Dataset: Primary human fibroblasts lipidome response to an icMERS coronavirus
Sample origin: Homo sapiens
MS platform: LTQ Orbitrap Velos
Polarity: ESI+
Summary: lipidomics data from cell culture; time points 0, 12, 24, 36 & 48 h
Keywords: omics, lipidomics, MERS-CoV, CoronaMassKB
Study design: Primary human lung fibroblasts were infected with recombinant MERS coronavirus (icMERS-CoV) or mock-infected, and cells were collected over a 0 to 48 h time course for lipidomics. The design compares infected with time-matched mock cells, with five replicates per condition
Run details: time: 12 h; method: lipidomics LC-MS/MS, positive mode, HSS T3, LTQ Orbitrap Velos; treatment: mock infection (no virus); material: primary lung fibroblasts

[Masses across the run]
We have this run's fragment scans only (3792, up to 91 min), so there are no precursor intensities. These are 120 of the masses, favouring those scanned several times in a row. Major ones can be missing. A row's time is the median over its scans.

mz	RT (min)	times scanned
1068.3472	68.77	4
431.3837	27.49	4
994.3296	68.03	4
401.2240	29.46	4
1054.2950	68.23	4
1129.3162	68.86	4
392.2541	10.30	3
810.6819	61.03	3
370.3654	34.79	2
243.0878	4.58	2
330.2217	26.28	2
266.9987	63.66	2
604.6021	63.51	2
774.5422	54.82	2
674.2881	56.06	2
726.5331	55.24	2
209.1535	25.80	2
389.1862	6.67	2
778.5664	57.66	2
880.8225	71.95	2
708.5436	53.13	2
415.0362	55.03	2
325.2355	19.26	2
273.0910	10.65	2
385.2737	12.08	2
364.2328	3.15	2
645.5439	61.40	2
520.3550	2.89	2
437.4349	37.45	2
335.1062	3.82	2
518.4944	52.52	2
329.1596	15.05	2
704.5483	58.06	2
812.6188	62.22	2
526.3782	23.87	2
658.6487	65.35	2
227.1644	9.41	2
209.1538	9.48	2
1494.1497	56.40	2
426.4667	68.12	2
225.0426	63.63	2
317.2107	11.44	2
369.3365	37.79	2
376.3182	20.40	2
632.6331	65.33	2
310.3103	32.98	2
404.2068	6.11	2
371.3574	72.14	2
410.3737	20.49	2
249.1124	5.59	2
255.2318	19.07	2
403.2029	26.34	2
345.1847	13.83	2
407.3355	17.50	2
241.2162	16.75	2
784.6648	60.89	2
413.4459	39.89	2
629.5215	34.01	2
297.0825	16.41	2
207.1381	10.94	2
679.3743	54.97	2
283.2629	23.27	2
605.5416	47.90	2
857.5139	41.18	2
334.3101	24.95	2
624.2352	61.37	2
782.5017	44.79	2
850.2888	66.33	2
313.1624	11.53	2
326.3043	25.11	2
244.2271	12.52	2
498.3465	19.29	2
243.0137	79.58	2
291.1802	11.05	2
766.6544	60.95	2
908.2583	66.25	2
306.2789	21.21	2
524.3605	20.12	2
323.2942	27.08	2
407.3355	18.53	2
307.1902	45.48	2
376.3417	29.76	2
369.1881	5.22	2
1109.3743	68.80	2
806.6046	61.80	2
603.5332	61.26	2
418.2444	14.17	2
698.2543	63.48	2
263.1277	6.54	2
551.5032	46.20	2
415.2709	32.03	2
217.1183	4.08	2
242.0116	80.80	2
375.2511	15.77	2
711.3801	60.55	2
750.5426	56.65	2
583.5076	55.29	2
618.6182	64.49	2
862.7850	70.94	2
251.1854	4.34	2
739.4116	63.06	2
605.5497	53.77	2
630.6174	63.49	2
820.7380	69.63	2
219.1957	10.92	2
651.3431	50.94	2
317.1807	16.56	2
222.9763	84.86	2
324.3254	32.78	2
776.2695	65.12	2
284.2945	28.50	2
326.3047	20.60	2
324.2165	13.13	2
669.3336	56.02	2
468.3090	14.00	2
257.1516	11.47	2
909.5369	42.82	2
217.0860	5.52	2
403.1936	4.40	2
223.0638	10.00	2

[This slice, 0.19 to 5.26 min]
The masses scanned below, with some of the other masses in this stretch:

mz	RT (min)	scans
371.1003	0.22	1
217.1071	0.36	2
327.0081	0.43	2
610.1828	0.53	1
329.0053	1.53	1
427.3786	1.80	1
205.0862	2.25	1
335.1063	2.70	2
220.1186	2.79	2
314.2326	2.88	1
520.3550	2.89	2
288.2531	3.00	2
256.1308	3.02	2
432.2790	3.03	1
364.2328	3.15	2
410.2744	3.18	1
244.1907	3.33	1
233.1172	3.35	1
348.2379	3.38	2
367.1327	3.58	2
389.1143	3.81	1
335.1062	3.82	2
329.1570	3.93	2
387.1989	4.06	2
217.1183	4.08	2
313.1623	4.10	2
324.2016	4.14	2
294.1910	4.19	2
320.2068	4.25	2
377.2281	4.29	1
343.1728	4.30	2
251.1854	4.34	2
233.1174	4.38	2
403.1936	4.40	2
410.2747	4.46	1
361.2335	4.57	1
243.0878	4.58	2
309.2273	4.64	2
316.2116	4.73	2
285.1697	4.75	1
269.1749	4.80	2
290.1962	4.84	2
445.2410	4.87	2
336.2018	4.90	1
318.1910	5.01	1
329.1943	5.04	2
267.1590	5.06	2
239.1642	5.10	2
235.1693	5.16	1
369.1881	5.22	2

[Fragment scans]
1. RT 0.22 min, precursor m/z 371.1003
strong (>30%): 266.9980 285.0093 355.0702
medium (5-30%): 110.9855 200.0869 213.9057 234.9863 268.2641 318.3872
Likely siloxane background ion. A better scan would help confirm this.

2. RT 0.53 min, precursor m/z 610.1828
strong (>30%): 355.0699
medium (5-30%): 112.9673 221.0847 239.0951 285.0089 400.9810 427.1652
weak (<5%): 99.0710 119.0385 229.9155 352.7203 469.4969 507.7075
Likely siloxane background ion. A better scan would help confirm this.

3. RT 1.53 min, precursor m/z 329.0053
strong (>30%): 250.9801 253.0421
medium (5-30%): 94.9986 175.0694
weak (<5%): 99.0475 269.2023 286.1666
Tentative formulas, best first: C15H9N2O3S2+, score 0.16.

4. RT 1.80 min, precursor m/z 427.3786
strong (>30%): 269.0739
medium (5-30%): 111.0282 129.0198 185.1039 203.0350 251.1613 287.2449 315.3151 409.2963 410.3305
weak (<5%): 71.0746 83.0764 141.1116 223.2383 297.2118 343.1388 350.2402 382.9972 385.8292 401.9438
Tentative composition C26H51O4+. A better scan would help confirm this. Some main peaks are unassigned, so the spectrum may be mixed.

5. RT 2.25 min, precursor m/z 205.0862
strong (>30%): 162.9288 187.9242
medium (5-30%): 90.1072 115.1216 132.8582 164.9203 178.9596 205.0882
Likely inorganic or metal-containing ion.

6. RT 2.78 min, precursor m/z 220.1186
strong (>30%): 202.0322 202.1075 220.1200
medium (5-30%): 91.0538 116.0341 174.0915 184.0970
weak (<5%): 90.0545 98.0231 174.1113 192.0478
Ion formula C9H18NO5+; adduct and structure open.

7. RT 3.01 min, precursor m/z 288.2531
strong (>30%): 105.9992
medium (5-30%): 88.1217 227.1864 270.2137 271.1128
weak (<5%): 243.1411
Tentative composition C16H34NO3+. Some main peaks are unassigned, so the spectrum may be mixed.

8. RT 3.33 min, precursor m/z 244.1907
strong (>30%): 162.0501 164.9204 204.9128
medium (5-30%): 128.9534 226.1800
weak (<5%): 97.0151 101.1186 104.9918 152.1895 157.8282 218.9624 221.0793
Tentative composition C13H26NO3+. A better scan would help confirm this. Some main peaks are unassigned, so the spectrum may be mixed.

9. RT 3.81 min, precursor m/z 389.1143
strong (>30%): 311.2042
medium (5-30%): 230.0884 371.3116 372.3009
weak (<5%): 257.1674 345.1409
Ion formula C17H22N2NaO5S+; adduct and structure open. Another ion of the same compound would help confirm this. Some main peaks are unassigned, so the spectrum may be mixed.

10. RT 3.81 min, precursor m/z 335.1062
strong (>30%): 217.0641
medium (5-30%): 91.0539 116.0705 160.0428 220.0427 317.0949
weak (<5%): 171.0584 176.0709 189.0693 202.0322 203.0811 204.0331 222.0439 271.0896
Level 2: Penicillin G | C16H18N2O4S | [M+H]+ | CC1(C)SC2C(N=C(O)Cc3ccccc3)C(=O)N2C1C(=O)O. (Carboxylic acids and derivatives).
Fragment ions:
- 317.0949 C16H17N2O3S+ loss of H2O
- 271.0896 C15H15N2OS+ loss of CH2O2 + H2O
- 220.0427 C11H10NO2S+
- 217.0641 C8H13N2O3S+
- 203.0811 C11H11N2O2+
- 176.0709 C10H10NO2+
- 171.0584 C7H11N2OS+
- 160.0428 C6H10NO2S+
- 116.0705 C5H10NO2+
- 91.0539 C7H7+ benzyl/tropylium

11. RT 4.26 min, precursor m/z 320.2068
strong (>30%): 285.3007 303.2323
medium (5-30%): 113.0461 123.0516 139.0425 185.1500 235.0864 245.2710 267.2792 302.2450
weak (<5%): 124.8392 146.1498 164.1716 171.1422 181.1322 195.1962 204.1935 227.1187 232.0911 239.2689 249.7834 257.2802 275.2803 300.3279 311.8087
Tentative composition C15H30NO6+. A better scan would help confirm this. Some main peaks are unassigned, so the spectrum may be mixed.

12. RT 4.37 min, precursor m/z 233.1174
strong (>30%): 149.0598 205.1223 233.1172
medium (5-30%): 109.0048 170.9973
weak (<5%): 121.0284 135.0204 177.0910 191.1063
Ion formula C14H17O3+; adduct and structure open. Likely class: Organooxygen compounds.
Fragment ions:
- 233.1172 precursor
- 205.1223 C13H17O2+ loss of CO
- 149.0598 C9H9O2+ loss of C5H8O

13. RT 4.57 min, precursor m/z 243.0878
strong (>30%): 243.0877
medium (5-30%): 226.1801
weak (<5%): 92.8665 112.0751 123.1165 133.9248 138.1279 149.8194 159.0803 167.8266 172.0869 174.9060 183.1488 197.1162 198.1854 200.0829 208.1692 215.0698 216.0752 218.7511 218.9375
Mass differences fit HNCO to 200.0829. Fragments with one fitting formula: 172.0869 C10H10N3+, 138.1279 C9H16N+, 123.1165 C9H15+.

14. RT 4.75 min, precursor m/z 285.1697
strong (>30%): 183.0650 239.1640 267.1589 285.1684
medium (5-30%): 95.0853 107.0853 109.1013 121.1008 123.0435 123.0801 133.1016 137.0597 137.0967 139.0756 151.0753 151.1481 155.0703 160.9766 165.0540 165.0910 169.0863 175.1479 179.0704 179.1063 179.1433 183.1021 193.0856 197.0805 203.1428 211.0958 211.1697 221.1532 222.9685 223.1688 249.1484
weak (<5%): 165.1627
C15H25O5+; most likely C15H24O5 as [M+H]+. No structure assigned.
Fragment ions:
- 285.1684 precursor
- 267.1589 C15H23O4+ loss of H2O
- 249.1484 C15H21O3+ loss of 2 H2O
- 239.1640 C14H23O3+ loss of CH2O2
- 223.1688 C14H23O2+ loss of CH2O3
- 221.1532 C14H21O2+ loss of CH2O2 + H2O
- 211.1697 C13H23O2+ loss of C2H2O3
- 211.0958 C11H15O4+ loss of C4H10O
- 203.1428 C14H19O+
- 197.0805 C10H13O4+ loss of C5H12O
- 183.1021 C10H15O3+
- 183.0650 C9H11O4+
- 179.1433 C12H19O+
- 179.1063 C11H15O2+
- 175.1479 C13H19+
- 169.0863 C9H13O3+
- 165.1627 C12H21+
- 165.0910 C10H13O2+
- 155.0703 C8H11O3+
- 151.1481 C11H19+
- 151.0753 C9H11O2+
- 139.0756 C8H11O2+
- 137.0967 C9H13O+
- 137.0597 C8H9O2+
- 133.1016 C10H13+
- 123.0801 C8H11O+
- 123.0435 C7H7O2+
- 121.1008 C9H13+
- 109.1013 C8H13+
- 107.0853 C8H11+
- 95.0853 C7H11+
Chance of each structure for C15H24O5 [M+H]+:
- CCCCC(C)CCCC1=C(O)C(CC(=O)O)OC1=O (0.10)
- not listed (0.90)

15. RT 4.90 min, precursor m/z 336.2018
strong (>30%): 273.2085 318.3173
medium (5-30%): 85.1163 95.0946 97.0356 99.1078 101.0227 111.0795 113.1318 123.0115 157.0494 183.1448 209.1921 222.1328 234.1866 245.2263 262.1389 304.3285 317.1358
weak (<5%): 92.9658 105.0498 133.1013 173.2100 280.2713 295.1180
Fragments with one fitting formula: 113.1318 C8H17+, 101.0227 C4H5O3+.

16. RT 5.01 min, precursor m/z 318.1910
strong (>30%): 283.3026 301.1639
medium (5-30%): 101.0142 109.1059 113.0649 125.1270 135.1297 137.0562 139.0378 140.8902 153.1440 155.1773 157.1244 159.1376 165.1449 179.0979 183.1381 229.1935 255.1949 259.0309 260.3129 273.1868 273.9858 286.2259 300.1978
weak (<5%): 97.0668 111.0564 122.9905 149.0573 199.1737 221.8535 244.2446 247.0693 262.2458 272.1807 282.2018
Mass differences fit NH3 to 301.1639. Fragments with one fitting formula: 159.1376 C9H19O2+.

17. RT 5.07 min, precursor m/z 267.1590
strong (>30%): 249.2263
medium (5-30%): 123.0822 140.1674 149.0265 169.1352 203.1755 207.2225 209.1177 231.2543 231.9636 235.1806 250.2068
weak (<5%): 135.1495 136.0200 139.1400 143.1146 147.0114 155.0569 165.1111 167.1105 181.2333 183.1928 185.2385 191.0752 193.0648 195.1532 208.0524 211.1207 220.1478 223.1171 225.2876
Ion formula C15H23O4+; adduct and structure open. A better scan would help confirm this. Some main peaks are unassigned, so the spectrum may be mixed.

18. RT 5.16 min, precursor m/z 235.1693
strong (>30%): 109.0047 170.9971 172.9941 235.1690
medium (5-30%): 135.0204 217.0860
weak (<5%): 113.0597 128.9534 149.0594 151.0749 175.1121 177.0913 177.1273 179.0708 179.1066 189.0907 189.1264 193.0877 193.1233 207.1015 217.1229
Tentative composition C15H23O2+. The call may need more than this one scan.

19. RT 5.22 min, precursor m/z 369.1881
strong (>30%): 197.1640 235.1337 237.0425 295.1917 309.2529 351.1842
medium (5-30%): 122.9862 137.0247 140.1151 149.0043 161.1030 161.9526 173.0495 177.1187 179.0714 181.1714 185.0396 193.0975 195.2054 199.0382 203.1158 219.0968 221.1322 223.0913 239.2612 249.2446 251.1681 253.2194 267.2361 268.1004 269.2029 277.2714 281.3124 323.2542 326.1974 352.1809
Tentative composition C17H30NaO7+. A better scan would help confirm this. Some main peaks are unassigned, so the spectrum may be mixed.

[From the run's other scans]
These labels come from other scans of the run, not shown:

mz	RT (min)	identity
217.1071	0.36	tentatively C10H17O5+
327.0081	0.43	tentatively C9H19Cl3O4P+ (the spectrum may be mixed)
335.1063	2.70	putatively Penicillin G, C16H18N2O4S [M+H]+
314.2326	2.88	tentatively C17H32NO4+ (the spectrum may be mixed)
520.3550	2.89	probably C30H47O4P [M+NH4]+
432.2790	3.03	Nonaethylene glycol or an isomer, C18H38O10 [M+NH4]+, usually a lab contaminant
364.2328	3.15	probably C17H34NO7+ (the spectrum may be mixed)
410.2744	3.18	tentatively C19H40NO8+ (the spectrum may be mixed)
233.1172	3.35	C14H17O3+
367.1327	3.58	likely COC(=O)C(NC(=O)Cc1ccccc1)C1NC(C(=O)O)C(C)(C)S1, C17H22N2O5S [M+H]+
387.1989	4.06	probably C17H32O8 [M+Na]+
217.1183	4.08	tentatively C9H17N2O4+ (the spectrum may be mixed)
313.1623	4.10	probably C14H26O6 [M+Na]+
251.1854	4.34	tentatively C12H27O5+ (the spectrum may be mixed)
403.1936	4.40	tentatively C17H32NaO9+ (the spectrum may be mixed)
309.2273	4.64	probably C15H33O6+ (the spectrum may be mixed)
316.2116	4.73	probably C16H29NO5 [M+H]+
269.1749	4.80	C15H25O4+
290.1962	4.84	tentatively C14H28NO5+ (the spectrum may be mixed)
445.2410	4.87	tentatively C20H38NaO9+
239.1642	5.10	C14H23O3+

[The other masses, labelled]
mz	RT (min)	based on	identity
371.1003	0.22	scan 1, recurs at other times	probably a siloxane background ion (perhaps background, or a peak's tail)
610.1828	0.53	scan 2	probably a siloxane background ion
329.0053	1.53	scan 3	unassigned
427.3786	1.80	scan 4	tentatively C26H51O4+ (the spectrum may be mixed)
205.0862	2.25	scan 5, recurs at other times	probably an inorganic or metal-containing ion (perhaps background, or a peak's tail)
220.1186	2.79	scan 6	probably C9H18NO5+
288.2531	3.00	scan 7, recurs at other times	tentatively C16H34NO3+ (the spectrum may be mixed) (perhaps background, or a peak's tail)
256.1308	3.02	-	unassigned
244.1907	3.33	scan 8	tentatively C13H26NO3+ (the spectrum may be mixed)
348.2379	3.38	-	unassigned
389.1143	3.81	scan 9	probably C17H22N2NaO5S+ (the spectrum may be mixed)
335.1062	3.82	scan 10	putatively Penicillin G, C16H18N2O4S [M+H]+
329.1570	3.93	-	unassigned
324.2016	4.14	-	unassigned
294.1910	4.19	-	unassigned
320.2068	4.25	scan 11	tentatively C15H30NO6+ (the spectrum may be mixed)
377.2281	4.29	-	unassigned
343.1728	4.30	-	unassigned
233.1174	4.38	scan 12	C14H17O3+
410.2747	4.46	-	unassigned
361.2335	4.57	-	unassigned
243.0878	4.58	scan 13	unassigned
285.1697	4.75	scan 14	probably C15H24O5 [M+H]+
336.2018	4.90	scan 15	unassigned
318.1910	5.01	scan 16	unassigned
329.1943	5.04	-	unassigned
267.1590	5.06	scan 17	probably C15H23O4+ (the spectrum may be mixed)
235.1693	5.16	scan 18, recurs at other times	tentatively C15H23O2+ (perhaps background, or a peak's tail)
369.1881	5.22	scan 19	tentatively C17H30NaO7+ (the spectrum may be mixed)